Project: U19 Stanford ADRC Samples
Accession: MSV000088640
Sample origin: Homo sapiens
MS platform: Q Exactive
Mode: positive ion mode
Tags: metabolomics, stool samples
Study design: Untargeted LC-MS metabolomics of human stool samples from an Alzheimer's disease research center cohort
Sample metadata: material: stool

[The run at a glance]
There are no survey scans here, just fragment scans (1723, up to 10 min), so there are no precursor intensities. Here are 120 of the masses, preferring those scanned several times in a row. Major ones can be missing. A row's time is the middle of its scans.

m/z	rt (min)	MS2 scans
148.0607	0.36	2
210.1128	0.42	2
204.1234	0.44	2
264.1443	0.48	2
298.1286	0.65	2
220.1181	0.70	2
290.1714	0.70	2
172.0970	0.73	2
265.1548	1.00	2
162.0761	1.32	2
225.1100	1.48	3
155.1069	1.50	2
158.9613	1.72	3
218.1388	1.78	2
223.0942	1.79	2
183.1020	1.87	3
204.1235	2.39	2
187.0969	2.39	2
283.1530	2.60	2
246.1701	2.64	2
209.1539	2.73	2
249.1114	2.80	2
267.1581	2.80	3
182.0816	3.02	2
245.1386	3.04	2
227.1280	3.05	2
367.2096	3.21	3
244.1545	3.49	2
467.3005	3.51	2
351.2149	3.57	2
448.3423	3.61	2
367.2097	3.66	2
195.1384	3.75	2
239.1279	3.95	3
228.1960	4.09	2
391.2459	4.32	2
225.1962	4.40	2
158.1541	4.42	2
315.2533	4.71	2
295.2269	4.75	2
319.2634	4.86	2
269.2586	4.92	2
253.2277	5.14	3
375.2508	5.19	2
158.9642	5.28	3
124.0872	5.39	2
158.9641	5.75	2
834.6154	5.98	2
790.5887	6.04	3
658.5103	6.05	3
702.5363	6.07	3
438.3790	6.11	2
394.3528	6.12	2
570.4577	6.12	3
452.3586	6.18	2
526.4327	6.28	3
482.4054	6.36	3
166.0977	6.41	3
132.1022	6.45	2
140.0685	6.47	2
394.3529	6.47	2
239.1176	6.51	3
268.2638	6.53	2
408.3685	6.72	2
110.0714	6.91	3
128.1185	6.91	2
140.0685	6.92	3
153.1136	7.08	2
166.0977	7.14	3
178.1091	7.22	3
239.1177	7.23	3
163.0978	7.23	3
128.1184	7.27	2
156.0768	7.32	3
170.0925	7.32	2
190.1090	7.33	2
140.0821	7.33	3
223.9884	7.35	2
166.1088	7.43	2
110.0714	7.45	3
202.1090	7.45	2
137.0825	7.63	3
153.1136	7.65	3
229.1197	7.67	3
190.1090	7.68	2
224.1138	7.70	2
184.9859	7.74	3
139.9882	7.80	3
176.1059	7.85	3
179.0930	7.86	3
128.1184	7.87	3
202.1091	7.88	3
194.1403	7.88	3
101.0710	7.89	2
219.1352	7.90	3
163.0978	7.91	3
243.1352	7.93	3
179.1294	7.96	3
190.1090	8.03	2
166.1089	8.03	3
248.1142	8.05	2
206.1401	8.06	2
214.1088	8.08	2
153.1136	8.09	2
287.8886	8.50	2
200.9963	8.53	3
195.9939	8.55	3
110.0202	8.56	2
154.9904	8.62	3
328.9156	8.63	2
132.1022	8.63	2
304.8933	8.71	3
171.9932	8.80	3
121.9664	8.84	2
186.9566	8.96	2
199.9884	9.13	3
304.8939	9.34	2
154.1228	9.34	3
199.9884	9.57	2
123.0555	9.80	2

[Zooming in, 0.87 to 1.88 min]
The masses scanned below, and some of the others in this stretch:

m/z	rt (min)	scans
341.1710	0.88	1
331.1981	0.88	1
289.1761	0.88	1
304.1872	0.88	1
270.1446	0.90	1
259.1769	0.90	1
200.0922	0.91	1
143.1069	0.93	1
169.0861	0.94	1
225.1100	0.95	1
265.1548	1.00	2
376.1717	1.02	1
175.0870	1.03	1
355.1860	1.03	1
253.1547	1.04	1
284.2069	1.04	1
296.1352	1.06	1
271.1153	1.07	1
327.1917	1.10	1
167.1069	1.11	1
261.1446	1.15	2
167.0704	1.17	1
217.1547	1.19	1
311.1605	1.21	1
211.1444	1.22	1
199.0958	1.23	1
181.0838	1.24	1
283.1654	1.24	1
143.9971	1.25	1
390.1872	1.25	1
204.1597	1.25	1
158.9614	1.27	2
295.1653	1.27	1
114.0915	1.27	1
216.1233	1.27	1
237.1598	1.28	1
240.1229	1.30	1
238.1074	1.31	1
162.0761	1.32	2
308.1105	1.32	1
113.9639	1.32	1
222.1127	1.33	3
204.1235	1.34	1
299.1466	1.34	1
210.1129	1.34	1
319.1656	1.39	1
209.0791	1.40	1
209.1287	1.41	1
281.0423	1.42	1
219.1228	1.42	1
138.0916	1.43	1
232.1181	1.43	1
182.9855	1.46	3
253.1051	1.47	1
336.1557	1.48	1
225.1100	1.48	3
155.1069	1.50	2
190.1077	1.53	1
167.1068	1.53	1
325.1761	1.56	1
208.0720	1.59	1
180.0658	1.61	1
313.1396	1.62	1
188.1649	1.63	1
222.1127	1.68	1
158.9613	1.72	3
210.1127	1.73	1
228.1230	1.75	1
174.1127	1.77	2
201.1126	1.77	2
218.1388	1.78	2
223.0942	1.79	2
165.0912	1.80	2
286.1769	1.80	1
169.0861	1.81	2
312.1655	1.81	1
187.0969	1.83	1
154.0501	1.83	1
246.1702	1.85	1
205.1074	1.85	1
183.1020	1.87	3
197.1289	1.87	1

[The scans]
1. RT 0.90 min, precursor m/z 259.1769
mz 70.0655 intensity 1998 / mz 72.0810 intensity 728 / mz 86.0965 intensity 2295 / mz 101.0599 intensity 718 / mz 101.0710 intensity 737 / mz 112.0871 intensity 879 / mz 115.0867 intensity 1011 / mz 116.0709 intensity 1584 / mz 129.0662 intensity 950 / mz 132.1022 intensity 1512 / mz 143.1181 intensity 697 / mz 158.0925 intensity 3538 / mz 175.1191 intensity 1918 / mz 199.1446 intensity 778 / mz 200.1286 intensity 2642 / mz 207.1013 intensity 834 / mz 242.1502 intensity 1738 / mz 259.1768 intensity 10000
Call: [M+H]+ of C11H22N4O3; a weak lead is Arg-C5:0, CCCCC(=O)NC(CCCNC(=N)N)C(=O)O or something close to it. The candidate was generated in silico. Confidence 0.52.
Peaks:
- 70.0655 C4H8N+
- 72.0810 C4H10N+
- 86.0965 C5H12N+
- 101.0599 C5H9O2+
- 101.0710 C4H9N2O+
- 112.0871 C5H10N3+
- 115.0867 C5H11N2O+
- 116.0709 C5H10NO2+
- 129.0662 C5H9N2O2+
- 132.1022 C6H14NO2+
- 143.1181 C7H15N2O+
- 158.0925 C6H12N3O2+
- 175.1191 C6H15N4O2+ (C5H8O lost)
- 199.1446 C10H19N2O2+ (CH4N2O lost)
- 200.1286 C10H18NO3+ (CH5N3 lost)
- 242.1502 C11H20N3O3+ (NH3 lost)
- 259.1768 precursor

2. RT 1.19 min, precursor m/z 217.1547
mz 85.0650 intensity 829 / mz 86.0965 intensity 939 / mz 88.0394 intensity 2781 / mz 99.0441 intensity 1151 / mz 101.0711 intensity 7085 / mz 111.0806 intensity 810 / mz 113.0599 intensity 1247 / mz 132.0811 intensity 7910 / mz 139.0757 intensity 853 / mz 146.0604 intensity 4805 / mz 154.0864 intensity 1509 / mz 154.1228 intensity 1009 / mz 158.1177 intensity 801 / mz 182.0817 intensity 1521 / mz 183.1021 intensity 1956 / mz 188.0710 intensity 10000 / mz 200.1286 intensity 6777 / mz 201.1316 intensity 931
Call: Tentative composition C10H21N2O3+. Confidence 0.60.
Peaks:
- 85.0650 C5H9O+
- 86.0965 C5H12N+
- 88.0394 C3H6NO2+
- 99.0441 C5H7O2+
- 101.0711 C4H9N2O+
- 111.0806 C7H11O+
- 113.0599 C6H9O2+
- 132.0811 C9H10N+
- 139.0757 C8H11O2+
- 154.0864 C8H12NO2+
- 154.1228 C9H16NO+ (CH5NO2 lost)
- 158.1177 C8H16NO2+ (C2H5NO lost)
- 200.1286 C10H18NO3+ (NH3 lost)

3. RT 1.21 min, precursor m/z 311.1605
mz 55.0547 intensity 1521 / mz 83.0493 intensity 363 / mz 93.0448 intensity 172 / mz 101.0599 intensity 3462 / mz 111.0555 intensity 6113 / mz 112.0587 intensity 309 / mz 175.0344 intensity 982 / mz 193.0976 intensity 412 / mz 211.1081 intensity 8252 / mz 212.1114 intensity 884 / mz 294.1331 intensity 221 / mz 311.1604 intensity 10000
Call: The ion is C15H23N2O5+. This scan alone may not settle the call. Confidence 0.94.
Peaks:
- 55.0547 C4H7+
- 83.0493 C5H7O+
- 101.0599 C5H9O2+
- 111.0555 C5H7N2O+
- 175.0344 C5H7N2O5+
- 193.0976 C10H13N2O2+
- 211.1081 C10H15N2O3+
- 311.1604 precursor

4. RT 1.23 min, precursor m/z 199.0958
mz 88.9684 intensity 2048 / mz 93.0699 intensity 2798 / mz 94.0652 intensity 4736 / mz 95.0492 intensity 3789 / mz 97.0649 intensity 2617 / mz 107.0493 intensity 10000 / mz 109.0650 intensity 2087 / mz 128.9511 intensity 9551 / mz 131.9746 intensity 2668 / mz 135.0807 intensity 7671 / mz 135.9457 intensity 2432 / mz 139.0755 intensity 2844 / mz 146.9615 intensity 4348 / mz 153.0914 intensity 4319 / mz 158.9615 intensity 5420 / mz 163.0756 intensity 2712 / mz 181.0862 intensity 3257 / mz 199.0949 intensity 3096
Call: Likely formula C10H14O4 ([M+H]+, ion C10H15O4+). This scan alone may not settle the call. Confidence 0.84.
Peaks:
- 93.0699 C7H9+
- 95.0492 C6H7O+
- 97.0649 C6H9O+
- 107.0493 C7H7O+ (C3H8O3 lost)
- 109.0650 C7H9O+ (C3H6O3 lost)
- 135.0807 C9H11O+ (CH2O2 + H2O lost)
- 139.0755 C8H11O2+ (C2H4O2 lost)
- 153.0914 C9H13O2+ (CH2O2 lost)
- 163.0756 C10H11O2+ (2 H2O lost)
- 181.0862 C10H13O3+ (H2O lost)
- 199.0949 precursor

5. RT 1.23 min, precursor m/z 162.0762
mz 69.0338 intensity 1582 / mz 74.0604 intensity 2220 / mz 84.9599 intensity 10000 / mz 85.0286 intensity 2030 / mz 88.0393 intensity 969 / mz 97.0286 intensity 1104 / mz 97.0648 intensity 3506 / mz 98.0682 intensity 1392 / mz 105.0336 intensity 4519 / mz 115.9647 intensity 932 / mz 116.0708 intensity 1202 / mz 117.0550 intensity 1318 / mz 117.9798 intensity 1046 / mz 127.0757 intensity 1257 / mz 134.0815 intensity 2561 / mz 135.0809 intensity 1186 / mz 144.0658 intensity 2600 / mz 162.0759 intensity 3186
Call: The ion is C6H12NO4+.

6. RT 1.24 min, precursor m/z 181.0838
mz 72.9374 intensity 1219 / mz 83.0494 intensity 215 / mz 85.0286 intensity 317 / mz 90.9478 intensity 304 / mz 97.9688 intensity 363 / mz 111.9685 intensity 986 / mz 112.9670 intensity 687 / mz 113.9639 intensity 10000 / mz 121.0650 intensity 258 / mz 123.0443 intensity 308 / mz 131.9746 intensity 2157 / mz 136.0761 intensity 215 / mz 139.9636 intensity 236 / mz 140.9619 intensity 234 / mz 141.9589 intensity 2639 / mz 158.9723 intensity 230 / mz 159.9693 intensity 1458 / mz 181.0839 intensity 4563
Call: The ion is C8H14NaO3+. Another ion of the same compound would help confirm this. Some main peaks are unassigned, so the spectrum may be mixed.

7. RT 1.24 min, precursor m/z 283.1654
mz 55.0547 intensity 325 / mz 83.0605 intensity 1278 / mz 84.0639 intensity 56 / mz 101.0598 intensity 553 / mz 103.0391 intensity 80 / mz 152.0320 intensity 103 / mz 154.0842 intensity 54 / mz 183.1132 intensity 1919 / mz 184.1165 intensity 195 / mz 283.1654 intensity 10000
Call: Tentative composition C14H23N2O4+. Confidence 0.62.
Peaks:
- 55.0547 C4H7+
- 83.0605 C4H7N2+
- 101.0598 C5H9O2+
- 103.0391 C4H7O3+
- 183.1132 C9H15N2O2+
- 283.1654 precursor
Ranked candidates for C14H23N2O4 [M]+:
- Cc1n(CCCCC(=O)O)cc[n+]1CCCCC(=O)O (in silico) 0.16
- none of these 0.84

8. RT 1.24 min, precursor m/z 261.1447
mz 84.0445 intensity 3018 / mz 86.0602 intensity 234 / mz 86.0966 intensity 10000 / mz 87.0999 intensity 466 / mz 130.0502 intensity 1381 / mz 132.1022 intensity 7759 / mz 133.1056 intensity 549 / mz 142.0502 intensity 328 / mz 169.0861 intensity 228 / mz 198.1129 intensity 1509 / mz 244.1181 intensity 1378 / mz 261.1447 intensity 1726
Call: Putatively gamma-Glutamylleucine (C11H20N2O5, [M+H]+): CC(C)CC(NC(=O)CCC(N)C(=O)O)C(=O)O Stereochemistry is not determined.
Peaks:
- 84.0445 C4H6NO+
- 86.0602 C4H8NO+
- 86.0966 C5H12N+
- 130.0502 C5H8NO3+
- 132.1022 C6H14NO2+
- 142.0502 C6H8NO3+
- 169.0861 C9H13O3+ (C2H8N2O2 lost)
- 198.1129 C10H16NO3+ (CH5NO2 lost)
- 244.1181 C11H18NO5+ (NH3 lost)
- 261.1447 precursor

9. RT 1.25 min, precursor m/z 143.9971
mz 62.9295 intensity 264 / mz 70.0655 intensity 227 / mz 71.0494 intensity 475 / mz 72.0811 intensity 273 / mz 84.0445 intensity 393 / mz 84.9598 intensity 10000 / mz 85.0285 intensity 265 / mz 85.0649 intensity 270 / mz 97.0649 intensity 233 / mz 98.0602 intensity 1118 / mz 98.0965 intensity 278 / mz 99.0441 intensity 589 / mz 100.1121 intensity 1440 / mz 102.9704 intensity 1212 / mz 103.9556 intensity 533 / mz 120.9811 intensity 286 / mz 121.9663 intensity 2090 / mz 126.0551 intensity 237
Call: No formula scored well. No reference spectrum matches.

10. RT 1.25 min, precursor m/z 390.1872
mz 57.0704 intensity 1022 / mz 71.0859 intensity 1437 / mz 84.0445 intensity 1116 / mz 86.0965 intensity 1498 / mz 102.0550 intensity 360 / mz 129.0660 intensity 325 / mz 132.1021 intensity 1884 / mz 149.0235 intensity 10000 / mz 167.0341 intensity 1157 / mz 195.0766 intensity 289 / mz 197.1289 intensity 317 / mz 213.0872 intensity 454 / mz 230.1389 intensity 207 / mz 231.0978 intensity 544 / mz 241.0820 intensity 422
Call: [M+H]+ of C16H27N3O8; a weak lead is Glu-Glu-Ile, CCC(C)C(NC(=O)C(CCC(=O)O)NC(=O)C(N)CCC(=O)O)C(=O)O or something close to it. Confidence 0.51.
Peaks:
- 57.0704 C4H9+
- 71.0859 C5H11+
- 84.0445 C4H6NO+
- 86.0965 C5H12N+
- 132.1021 C6H14NO2+
- 149.0235 C8H5O3+
- 167.0341 C8H7O4+
- 213.0872 C9H13N2O4+
- 231.0978 C9H15N2O5+
- 241.0820 C10H13N2O5+

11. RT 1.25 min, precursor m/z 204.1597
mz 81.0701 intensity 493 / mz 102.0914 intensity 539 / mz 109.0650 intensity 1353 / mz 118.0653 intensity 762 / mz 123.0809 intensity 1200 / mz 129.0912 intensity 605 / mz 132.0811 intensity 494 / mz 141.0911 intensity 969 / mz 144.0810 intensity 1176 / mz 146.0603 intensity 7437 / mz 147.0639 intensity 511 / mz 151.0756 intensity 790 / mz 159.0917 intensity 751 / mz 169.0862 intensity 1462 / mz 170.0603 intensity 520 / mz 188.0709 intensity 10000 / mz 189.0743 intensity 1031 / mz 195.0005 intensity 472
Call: Tentative composition C10H22NO3+. This spectrum alone may not be enough to confirm it. Some main peaks are unassigned, so the spectrum may be mixed.

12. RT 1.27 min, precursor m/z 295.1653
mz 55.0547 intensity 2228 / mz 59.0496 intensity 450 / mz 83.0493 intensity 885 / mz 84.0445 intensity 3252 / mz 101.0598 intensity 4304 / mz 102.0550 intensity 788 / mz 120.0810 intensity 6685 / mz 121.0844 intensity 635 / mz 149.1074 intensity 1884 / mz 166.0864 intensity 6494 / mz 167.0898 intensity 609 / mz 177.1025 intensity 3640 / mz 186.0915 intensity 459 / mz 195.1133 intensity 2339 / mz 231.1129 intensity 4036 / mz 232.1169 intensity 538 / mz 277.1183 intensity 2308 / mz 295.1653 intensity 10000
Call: Likely formula C15H22N2O4 ([M+H]+, ion C15H23N2O4+). This scan alone may not settle the call. Confidence 0.91.
Peaks:
- 55.0547 C4H7+
- 59.0496 C3H7O+
- 83.0493 C5H7O+
- 84.0445 C4H6NO+
- 101.0598 C5H9O2+
- 102.0550 C4H8NO2+
- 120.0810 C8H10N+
- 149.1074 C9H13N2+
- 166.0864 C9H12NO2+
- 177.1025 C10H13N2O+
- 186.0915 C12H12NO+
- 195.1133 C10H15N2O2+
- 231.1129 C13H15N2O2+
- 295.1653 precursor
Ranked candidates for C15H22N2O4 [M+H]+:
- Ile-Tyr, CCC(C)C(N)C(=O)NC(Cc1ccc(O)cc1)C(=O)O 0.06
- H-Leu-Tyr-OH, CC(C)CC(N)C(=O)NC(Cc1ccc(O)cc1)C(=O)O 0.04
- none of these 0.90

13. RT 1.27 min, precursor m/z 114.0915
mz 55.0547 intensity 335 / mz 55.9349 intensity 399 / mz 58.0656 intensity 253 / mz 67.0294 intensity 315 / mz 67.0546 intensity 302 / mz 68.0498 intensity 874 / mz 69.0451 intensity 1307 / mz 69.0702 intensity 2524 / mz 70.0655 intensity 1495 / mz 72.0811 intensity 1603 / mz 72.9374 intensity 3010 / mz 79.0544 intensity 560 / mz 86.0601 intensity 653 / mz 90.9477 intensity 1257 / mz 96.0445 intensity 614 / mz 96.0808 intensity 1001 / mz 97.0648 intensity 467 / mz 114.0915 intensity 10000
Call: Likely formula C6H11NO ([M+H]+, ion C6H12NO+). Confidence 0.79.
Peaks:
- 55.0547 C4H7+ (C2H5NO lost)
- 58.0656 C3H8N+ (C3H4O lost)
- 67.0546 C5H7+ (CH5NO lost)
- 68.0498 C4H6N+ (C2H6O lost)
- 69.0702 C5H9+ (CH3NO lost)
- 70.0655 C4H8N+ (C2H4O lost)
- 72.0811 C4H10N+ (C2H2O lost)
- 79.0544 C6H7+ (H2O + NH3 lost)
- 86.0601 C4H8NO+ (C2H4 lost)
- 96.0808 C6H10N+ (H2O lost)
- 97.0648 C6H9O+ (NH3 lost)
- 114.0915 precursor
Ranked candidates for C6H11NO [M+H]+:
- Caprolactam, OC1=NCCCCC1 0.26
- 3-iminohexan-2-one, CCCC(=N)C(C)=O 0.05
- none of these 0.69

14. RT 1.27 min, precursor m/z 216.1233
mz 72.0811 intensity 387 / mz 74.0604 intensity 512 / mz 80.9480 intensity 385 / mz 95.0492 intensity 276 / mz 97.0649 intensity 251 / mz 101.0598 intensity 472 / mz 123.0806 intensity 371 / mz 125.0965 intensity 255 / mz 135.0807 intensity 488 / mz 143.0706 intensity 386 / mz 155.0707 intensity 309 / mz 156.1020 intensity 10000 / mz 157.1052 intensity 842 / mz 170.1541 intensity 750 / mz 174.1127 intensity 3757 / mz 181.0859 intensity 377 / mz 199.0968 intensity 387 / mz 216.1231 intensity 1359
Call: Likely formula C10H17NO4 ([M+H]+, ion C10H18NO4+). Confidence 0.74.
Peaks:
- 74.0604 C3H8NO+
- 101.0598 C5H9O2+
- 135.0807 C9H11O+
- 156.1020 C8H14NO2+ (C2H4O2 lost)
- 174.1127 C8H16NO3+ (C2H2O lost)
- 216.1231 precursor

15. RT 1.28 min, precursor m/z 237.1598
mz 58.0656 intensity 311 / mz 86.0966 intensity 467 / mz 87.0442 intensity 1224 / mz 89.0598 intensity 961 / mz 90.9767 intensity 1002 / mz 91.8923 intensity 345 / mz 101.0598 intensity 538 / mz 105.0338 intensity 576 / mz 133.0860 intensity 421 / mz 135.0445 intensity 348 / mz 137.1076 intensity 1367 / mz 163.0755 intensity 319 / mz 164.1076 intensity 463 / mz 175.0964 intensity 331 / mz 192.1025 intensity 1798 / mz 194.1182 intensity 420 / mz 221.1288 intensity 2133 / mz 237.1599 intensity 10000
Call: Tentative composition C13H21N2O2+. Confidence 0.76.
Peaks:
- 58.0656 C3H8N+
- 86.0966 C5H12N+
- 87.0442 C4H7O2+
- 101.0598 C5H9O2+
- 105.0338 C7H5O+
- 135.0445 C8H7O2+
- 137.1076 C8H13N2+
- 163.0755 C10H11O2+ (C3H10N2 lost)
- 164.1076 C10H14NO+ (C3H7NO lost)
- 192.1025 C11H14NO2+ (C2H7N lost)
- 194.1182 C11H16NO2+ (C2H5N lost)
- 221.1288 C12H17N2O2+ (CH4 lost)
- 237.1599 precursor

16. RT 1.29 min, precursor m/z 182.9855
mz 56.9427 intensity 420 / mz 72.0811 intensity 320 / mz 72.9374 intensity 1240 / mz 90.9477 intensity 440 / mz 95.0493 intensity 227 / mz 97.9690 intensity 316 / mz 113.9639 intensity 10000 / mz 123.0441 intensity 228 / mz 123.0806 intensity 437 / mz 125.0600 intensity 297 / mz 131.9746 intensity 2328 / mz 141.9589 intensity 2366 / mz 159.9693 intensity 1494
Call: Reads as inorganic or metal-containing ion. Confidence 0.80.

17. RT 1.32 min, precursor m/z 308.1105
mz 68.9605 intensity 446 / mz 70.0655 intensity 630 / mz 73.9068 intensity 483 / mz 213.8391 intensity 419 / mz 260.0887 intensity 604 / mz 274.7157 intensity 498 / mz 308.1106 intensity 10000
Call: Tentative composition C13H19NNaO6+. This scan alone may not settle the call.

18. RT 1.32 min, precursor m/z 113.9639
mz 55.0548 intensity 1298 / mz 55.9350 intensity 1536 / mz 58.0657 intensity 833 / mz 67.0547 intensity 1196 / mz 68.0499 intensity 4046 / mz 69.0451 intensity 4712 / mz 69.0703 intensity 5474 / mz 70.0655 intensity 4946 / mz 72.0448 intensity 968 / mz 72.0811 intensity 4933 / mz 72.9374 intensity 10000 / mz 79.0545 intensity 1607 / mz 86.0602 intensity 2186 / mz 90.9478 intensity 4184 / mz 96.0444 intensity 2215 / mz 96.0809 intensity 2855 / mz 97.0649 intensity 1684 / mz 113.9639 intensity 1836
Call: Probably not a sample metabolite as such: iron adduct ion, FeC2H4NO+. Confidence 0.97.

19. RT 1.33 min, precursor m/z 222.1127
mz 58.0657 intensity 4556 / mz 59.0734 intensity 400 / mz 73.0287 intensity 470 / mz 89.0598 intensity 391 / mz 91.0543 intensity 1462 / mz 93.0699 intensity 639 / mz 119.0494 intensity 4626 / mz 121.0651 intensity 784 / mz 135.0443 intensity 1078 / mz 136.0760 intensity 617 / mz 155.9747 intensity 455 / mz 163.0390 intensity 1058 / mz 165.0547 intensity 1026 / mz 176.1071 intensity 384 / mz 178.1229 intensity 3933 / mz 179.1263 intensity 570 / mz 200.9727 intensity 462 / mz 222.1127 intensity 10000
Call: The ion is C12H16NO3+. Confidence 1.00.
Peaks:
- 58.0657 C3H8N+
- 73.0287 C3H5O2+
- 91.0543 C7H7+
- 93.0699 C7H9+
- 119.0494 C8H7O+
- 121.0651 C8H9O+
- 135.0443 C8H7O2+ (C4H9NO lost)
- 136.0760 C8H10NO+ (C4H6O2 lost)
- 163.0390 C9H7O3+ (C3H9N lost)
- 165.0547 C9H9O3+ (C3H7N lost)
- 176.1071 C11H14NO+ (CH2O2 lost)
- 178.1229 C11H16NO+ (CO2 lost)
- 222.1127 precursor

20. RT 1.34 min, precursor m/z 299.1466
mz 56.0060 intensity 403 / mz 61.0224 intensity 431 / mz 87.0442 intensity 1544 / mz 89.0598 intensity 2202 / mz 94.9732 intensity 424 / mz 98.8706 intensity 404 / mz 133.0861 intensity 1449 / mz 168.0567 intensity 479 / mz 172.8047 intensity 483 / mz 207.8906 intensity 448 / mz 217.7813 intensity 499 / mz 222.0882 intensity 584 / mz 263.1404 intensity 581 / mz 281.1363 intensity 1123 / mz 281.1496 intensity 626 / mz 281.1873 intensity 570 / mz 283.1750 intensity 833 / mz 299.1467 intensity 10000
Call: Neutral losses: H2O to 281.1363. Low-mass fragments fit 133.0861 C6H13O3+, 89.0598 C4H9O2+, 87.0442 C4H7O2+. Commonly read as 133.0861 (polyethylene glycol unit), 89.0598 (polyethylene glycol unit), though other structures fit. No formula scored well. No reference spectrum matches.

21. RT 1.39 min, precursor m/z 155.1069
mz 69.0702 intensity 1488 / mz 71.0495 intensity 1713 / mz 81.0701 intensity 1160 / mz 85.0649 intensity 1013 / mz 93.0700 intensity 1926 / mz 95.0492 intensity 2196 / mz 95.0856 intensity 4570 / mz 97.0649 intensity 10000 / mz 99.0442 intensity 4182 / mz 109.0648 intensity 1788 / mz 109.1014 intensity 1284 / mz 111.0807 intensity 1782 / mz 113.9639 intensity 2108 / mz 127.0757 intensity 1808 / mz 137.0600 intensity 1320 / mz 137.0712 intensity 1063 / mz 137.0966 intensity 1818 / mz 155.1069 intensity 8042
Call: The ion is C9H15O2+. Confidence 1.00.
Peaks:
- 69.0702 C5H9+ (C4H6O2 lost)
- 71.0495 C4H7O+ (C5H8O lost)
- 81.0701 C6H9+ (C3H6O2 lost)
- 85.0649 C5H9O+ (C4H6O lost)
- 93.0700 C7H9+ (C2H6O2 lost)
- 95.0492 C6H7O+ (C3H8O lost)
- 95.0856 C7H11+ (C2H4O2 lost)
- 97.0649 C6H9O+ (C3H6O lost)
- 99.0442 C5H7O2+ (C4H8 lost)
- 109.0648 C7H9O+ (C2H6O lost)
- 109.1014 C8H13+ (CH2O2 lost)
- 111.0807 C7H11O+ (C2H4O lost)
- 127.0757 C7H11O2+ (C2H4 lost)
- 137.0966 C9H13O+ (H2O lost)
- 155.1069 precursor

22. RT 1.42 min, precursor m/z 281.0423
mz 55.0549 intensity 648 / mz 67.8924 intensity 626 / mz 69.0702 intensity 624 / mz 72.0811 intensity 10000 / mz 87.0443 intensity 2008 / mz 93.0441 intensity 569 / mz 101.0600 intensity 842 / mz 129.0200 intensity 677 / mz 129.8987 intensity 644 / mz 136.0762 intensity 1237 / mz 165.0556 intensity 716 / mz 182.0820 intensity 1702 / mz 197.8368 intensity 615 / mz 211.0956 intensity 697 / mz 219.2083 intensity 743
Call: The ion is C11H14KO6+. Another ion of the same compound would help confirm this. Some main peaks are unassigned, so the spectrum may be mixed.

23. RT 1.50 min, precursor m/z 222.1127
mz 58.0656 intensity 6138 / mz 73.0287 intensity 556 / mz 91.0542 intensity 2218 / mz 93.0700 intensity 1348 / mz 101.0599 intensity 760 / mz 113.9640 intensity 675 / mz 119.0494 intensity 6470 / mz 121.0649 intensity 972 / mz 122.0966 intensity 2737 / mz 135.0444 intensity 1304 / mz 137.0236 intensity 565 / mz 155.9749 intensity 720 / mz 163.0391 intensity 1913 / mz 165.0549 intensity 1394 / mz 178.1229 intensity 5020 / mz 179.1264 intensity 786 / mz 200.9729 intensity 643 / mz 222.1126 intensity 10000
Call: The ion is C12H16NO3+. Confidence 1.00.
Peaks:
- 58.0656 C3H8N+
- 73.0287 C3H5O2+
- 91.0542 C7H7+
- 93.0700 C7H9+
- 101.0599 C5H9O2+
- 119.0494 C8H7O+
- 121.0649 C8H9O+
- 122.0966 C8H12N+
- 135.0444 C8H7O2+ (C4H9NO lost)
- 137.0236 C7H5O3+ (C5H11N lost)
- 163.0391 C9H7O3+ (C3H9N lost)
- 165.0549 C9H9O3+ (C3H7N lost)
- 178.1229 C11H16NO+ (CO2 lost)
- 222.1126 precursor

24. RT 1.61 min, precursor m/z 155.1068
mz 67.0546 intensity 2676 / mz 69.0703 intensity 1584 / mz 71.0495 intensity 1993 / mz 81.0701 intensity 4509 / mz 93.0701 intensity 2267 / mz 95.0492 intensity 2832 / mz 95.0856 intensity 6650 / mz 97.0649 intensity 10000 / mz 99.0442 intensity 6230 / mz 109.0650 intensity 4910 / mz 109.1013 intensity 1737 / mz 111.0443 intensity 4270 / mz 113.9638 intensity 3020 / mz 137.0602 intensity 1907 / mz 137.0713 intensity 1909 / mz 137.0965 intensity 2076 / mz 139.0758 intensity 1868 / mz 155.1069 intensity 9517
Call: The ion is C9H15O2+. Confidence 1.00.
Peaks:
- 67.0546 C5H7+ (C4H8O2 lost)
- 69.0703 C5H9+ (C4H6O2 lost)
- 71.0495 C4H7O+ (C5H8O lost)
- 81.0701 C6H9+ (C3H6O2 lost)
- 93.0701 C7H9+ (C2H6O2 lost)
- 95.0492 C6H7O+ (C3H8O lost)
- 95.0856 C7H11+ (C2H4O2 lost)
- 97.0649 C6H9O+ (C3H6O lost)
- 99.0442 C5H7O2+ (C4H8 lost)
- 109.0650 C7H9O+ (C2H6O lost)
- 109.1013 C8H13+ (CH2O2 lost)
- 111.0443 C6H7O2+ (C3H8 lost)
- 137.0965 C9H13O+ (H2O lost)
- 139.0758 C8H11O2+ (CH4 lost)
- 155.1069 precursor

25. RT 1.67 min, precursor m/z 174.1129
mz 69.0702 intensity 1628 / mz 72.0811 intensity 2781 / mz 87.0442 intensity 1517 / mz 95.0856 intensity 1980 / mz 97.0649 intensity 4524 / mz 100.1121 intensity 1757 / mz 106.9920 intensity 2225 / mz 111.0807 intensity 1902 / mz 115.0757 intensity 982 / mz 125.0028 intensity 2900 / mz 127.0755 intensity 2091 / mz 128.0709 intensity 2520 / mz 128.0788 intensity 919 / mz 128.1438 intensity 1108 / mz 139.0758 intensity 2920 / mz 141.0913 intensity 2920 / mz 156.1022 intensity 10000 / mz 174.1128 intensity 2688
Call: The ion is C8H16NO3+. Confidence 0.99.
Peaks:
- 69.0702 C5H9+
- 72.0811 C4H10N+
- 87.0442 C4H7O2+ (C4H9NO lost)
- 95.0856 C7H11+ (CH5NO3 lost)
- 97.0649 C6H9O+ (C2H7NO2 lost)
- 100.1121 C6H14N+ (C2H2O3 lost)
- 111.0807 C7H11O+ (CH5NO2 lost)
- 115.0757 C6H11O2+ (C2H5NO lost)
- 127.0755 C7H11O2+ (CH5NO lost)
- 128.0709 C6H10NO2+ (C2H6O lost)
- 139.0758 C8H11O2+ (H2O + NH3 lost)
- 156.1022 C8H14NO2+ (H2O lost)
- 174.1128 precursor

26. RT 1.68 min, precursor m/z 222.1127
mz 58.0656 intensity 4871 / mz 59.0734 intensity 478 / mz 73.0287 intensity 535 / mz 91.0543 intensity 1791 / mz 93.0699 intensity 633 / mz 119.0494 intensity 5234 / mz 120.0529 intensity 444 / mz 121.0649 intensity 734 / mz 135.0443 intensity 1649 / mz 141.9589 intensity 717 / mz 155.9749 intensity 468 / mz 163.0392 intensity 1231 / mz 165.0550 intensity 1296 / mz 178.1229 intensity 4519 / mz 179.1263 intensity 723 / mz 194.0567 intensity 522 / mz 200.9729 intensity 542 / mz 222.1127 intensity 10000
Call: The ion is C12H16NO3+. Confidence 1.00.
Peaks:
- 58.0656 C3H8N+
- 73.0287 C3H5O2+
- 91.0543 C7H7+
- 93.0699 C7H9+
- 119.0494 C8H7O+
- 121.0649 C8H9O+
- 135.0443 C8H7O2+ (C4H9NO lost)
- 163.0392 C9H7O3+ (C3H9N lost)
- 165.0550 C9H9O3+ (C3H7N lost)
- 178.1229 C11H16NO+ (CO2 lost)
- 222.1127 precursor

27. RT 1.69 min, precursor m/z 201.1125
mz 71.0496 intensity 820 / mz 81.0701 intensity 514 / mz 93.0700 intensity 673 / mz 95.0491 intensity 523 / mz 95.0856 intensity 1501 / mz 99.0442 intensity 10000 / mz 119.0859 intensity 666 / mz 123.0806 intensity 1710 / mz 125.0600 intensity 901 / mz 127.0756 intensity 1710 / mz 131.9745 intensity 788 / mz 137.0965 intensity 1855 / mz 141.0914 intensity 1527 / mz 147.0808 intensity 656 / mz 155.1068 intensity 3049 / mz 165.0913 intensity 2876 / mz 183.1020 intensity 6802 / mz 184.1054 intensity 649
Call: The ion is C10H17O4+. Confidence 1.00.
Peaks:
- 71.0496 C4H7O+
- 81.0701 C6H9+
- 93.0700 C7H9+
- 95.0491 C6H7O+
- 95.0856 C7H11+
- 99.0442 C5H7O2+
- 119.0859 C9H11+
- 123.0806 C8H11O+ (C2H6O3 lost)
- 125.0600 C7H9O2+ (C3H8O2 lost)
- 127.0756 C7H11O2+ (C3H6O2 lost)
- 137.0965 C9H13O+ (CH2O2 + H2O lost)
- 141.0914 C8H13O2+ (C2H4O2 lost)
- 147.0808 C10H11O+ (3 H2O lost)
- 155.1068 C9H15O2+ (CH2O2 lost)
- 165.0913 C10H13O2+ (2 H2O lost)
- 183.1020 C10H15O3+ (H2O lost)

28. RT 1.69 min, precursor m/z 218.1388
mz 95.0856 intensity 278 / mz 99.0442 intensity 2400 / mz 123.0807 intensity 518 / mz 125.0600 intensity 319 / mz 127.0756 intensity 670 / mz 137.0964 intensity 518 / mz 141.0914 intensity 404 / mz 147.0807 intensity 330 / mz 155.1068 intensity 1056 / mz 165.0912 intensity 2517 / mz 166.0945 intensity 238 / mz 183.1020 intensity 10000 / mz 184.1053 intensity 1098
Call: Likely formula C10H16O4 ([M+NH4]+, ion C10H20NO4+). Confidence 0.99.
Peaks:
- 99.0442 C5H7O2+
- 123.0807 C8H11O+
- 127.0756 C7H11O2+ (C3H9NO2 lost)
- 137.0964 C9H13O+
- 141.0914 C8H13O2+ (C2H7NO2 lost)
- 155.1068 C9H15O2+ (CH5NO2 lost)
- 165.0912 C10H13O2+ (2 H2O + NH3 lost)
- 183.1020 C10H15O3+ (H2O + NH3 lost)
Ranked candidates for C10H16O4 [M+NH4]+:
- 6,9-dioxo-decanoic acid, CC(=O)CCC(=O)CCCCC(=O)O 0.18
- none of these 0.82

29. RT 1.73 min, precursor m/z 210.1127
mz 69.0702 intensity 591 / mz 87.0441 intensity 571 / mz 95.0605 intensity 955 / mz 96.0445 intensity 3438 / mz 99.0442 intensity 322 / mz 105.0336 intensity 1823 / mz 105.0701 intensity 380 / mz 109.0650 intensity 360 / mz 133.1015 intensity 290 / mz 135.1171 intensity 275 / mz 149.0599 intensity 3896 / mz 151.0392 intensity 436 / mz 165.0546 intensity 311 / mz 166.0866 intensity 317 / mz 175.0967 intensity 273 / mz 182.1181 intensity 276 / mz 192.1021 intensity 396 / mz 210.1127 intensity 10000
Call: The ion is C11H16NO3+. Confidence 0.98.
Peaks:
- 69.0702 C5H9+
- 87.0441 C4H7O2+
- 96.0445 C5H6NO+
- 99.0442 C5H7O2+
- 105.0336 C7H5O+
- 105.0701 C8H9+
- 109.0650 C7H9O+
- 133.1015 C10H13+ (CH3NO3 lost)
- 135.1171 C10H15+ (CHNO3 lost)
- 149.0599 C9H9O2+ (C2H7NO lost)
- 151.0392 C8H7O3+ (C3H9N lost)
- 165.0546 C9H9O3+ (C2H7N lost)
- 166.0866 C9H12NO2+ (C2H4O lost)
- 182.1181 C10H16NO2+ (CO lost)
- 192.1021 C11H14NO2+ (H2O lost)
- 210.1127 precursor

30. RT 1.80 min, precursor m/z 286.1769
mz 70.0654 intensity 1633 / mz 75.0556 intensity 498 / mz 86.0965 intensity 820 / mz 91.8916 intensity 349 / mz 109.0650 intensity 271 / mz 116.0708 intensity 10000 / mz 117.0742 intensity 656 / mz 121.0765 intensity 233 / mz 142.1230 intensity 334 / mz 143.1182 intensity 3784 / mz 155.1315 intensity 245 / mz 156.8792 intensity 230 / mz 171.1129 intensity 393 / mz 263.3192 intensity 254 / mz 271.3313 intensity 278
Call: Likely formula C13H23N3O4 ([M+H]+, ion C13H24N3O4+). Confidence 0.97. Class: Carboxylic acids and derivatives.
Peaks:
- 70.0654 C4H8N+
- 75.0556 C2H7N2O+
- 86.0965 C5H12N+
- 116.0708 C5H10NO2+
- 143.1182 C7H15N2O+
Ranked candidates for C13H23N3O4 [M+H]+:
- Ala-Val-Pro, CC(N)C(=O)NC(C(=O)N1CCCC1C(=O)O)C(C)C 0.51
- Val-Ala-Pro, CC(NC(=O)C(N)C(C)C)C(=O)N1CCCC1C(=O)O 0.04
- CC(C)CC(N)C(=O)NCC(=O)N1CCCC1C(=O)O 0.04
- none of these 0.41

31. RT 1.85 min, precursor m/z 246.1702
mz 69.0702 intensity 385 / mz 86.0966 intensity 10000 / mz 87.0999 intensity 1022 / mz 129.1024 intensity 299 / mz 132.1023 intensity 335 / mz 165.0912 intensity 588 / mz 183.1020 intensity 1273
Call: The ion is C12H24NO4+. Confidence 1.00. Class: Carboxylic acids and derivatives.
Peaks:
- 86.0966 C5H12N+
- 165.0912 C10H13O2+
- 183.1020 C10H15O3+

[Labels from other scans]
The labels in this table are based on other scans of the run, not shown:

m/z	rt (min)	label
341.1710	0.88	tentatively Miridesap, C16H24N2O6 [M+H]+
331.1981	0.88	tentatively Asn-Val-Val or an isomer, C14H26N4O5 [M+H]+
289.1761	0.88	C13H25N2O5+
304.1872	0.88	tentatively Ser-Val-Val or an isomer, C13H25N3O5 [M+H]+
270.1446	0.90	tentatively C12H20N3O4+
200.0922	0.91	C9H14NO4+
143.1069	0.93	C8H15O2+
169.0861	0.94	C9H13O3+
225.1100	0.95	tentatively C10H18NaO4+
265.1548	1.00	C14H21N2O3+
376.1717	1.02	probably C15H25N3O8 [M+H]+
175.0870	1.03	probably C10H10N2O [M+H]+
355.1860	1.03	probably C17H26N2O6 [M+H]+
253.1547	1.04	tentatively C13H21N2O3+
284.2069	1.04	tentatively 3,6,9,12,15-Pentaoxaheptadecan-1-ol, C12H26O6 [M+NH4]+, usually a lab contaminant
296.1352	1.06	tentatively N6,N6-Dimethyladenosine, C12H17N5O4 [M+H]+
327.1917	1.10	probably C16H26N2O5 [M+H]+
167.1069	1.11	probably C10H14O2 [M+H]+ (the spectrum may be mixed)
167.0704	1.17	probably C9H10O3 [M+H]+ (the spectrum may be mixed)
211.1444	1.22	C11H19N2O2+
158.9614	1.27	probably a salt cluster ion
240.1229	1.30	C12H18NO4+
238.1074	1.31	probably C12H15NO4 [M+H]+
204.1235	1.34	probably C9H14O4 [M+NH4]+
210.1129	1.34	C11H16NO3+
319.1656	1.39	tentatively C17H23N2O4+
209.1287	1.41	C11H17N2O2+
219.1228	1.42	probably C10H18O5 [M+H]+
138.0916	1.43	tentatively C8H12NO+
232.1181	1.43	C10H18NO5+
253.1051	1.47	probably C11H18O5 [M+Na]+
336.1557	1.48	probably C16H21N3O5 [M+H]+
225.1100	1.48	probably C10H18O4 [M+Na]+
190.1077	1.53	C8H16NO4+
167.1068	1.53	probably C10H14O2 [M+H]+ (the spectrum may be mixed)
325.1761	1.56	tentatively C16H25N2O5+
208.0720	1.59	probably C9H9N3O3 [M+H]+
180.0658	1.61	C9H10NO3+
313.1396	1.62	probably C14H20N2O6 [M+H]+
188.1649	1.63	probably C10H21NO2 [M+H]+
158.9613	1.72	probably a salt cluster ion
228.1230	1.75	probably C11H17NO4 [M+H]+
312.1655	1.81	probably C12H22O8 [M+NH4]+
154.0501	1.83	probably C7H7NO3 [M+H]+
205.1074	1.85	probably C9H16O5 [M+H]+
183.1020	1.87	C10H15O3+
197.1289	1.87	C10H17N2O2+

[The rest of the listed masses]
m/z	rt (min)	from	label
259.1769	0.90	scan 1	tentatively Arg-C5:0 or an isomer, C11H22N4O3 [M+H]+
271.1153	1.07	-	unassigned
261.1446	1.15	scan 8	putatively gamma-Glutamylleucine or an isomer, C11H20N2O5 [M+H]+
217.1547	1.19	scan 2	tentatively C10H21N2O3+
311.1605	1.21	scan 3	probably C15H23N2O5+
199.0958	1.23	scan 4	probably C10H14O4 [M+H]+
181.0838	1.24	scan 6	probably C8H14NaO3+ (the spectrum may be mixed)
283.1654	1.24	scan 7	tentatively C14H23N2O4+
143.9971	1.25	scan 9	unassigned
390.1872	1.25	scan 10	tentatively Glu-Glu-Ile or an isomer, C16H27N3O8 [M+H]+
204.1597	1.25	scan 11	tentatively C10H22NO3+ (the spectrum may be mixed)
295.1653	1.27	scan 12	probably C15H22N2O4 [M+H]+
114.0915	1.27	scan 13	probably C6H11NO [M+H]+
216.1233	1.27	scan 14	probably C10H17NO4 [M+H]+
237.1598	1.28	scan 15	tentatively C13H21N2O2+
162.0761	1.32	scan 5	probably C6H12NO4+
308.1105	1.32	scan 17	tentatively C13H19NNaO6+
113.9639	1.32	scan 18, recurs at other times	probably an iron adduct ion (perhaps background, or a peak's tail)
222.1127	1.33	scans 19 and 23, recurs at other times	C12H16NO3+ (perhaps background, or a peak's tail)
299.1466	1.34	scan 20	unassigned
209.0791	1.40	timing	probably [M+Na]+ of the molecule that gives 204.1235 (C9H14O4)
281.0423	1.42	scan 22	probably C11H14KO6+ (the spectrum may be mixed)
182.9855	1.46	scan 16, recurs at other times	probably an inorganic or metal-containing ion (perhaps background, or a peak's tail)
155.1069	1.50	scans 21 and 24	C9H15O2+
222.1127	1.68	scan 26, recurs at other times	C12H16NO3+ (perhaps background, or a peak's tail)
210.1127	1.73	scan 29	C11H16NO3+
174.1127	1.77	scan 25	C8H16NO3+
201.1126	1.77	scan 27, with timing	probably [M+H]+ of the molecule that gives 218.1388 (C10H16O4)
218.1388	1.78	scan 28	probably C10H16O4 [M+NH4]+
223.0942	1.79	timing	probably [M+Na]+ of the molecule that gives 218.1388 (C10H16O4)
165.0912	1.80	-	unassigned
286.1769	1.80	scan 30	probably C13H23N3O4 [M+H]+
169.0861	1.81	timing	probably [M+H-2H2O]+ of the molecule that gives 205.1074 (C9H16O5)
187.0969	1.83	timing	probably [M+H-H2O]+ of the molecule that gives 205.1074 (C9H16O5)
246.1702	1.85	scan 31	C12H24NO4+

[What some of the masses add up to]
- At 1.34 min, 2 masses probably come from one molecule, C9H14O4: 204.1235 [M+NH4]+ and 209.0791 [M+Na]+.
- At 1.78 min, 3 masses probably come from one molecule, C10H16O4: 218.1388 [M+NH4]+, 201.1126 [M+H]+ and 223.0942 [M+Na]+.
- At 1.85 min, 3 masses probably come from one molecule, C9H16O5: 205.1074 [M+H]+, 187.0969 [M+H-H2O]+ and 169.0861 [M+H-2H2O]+.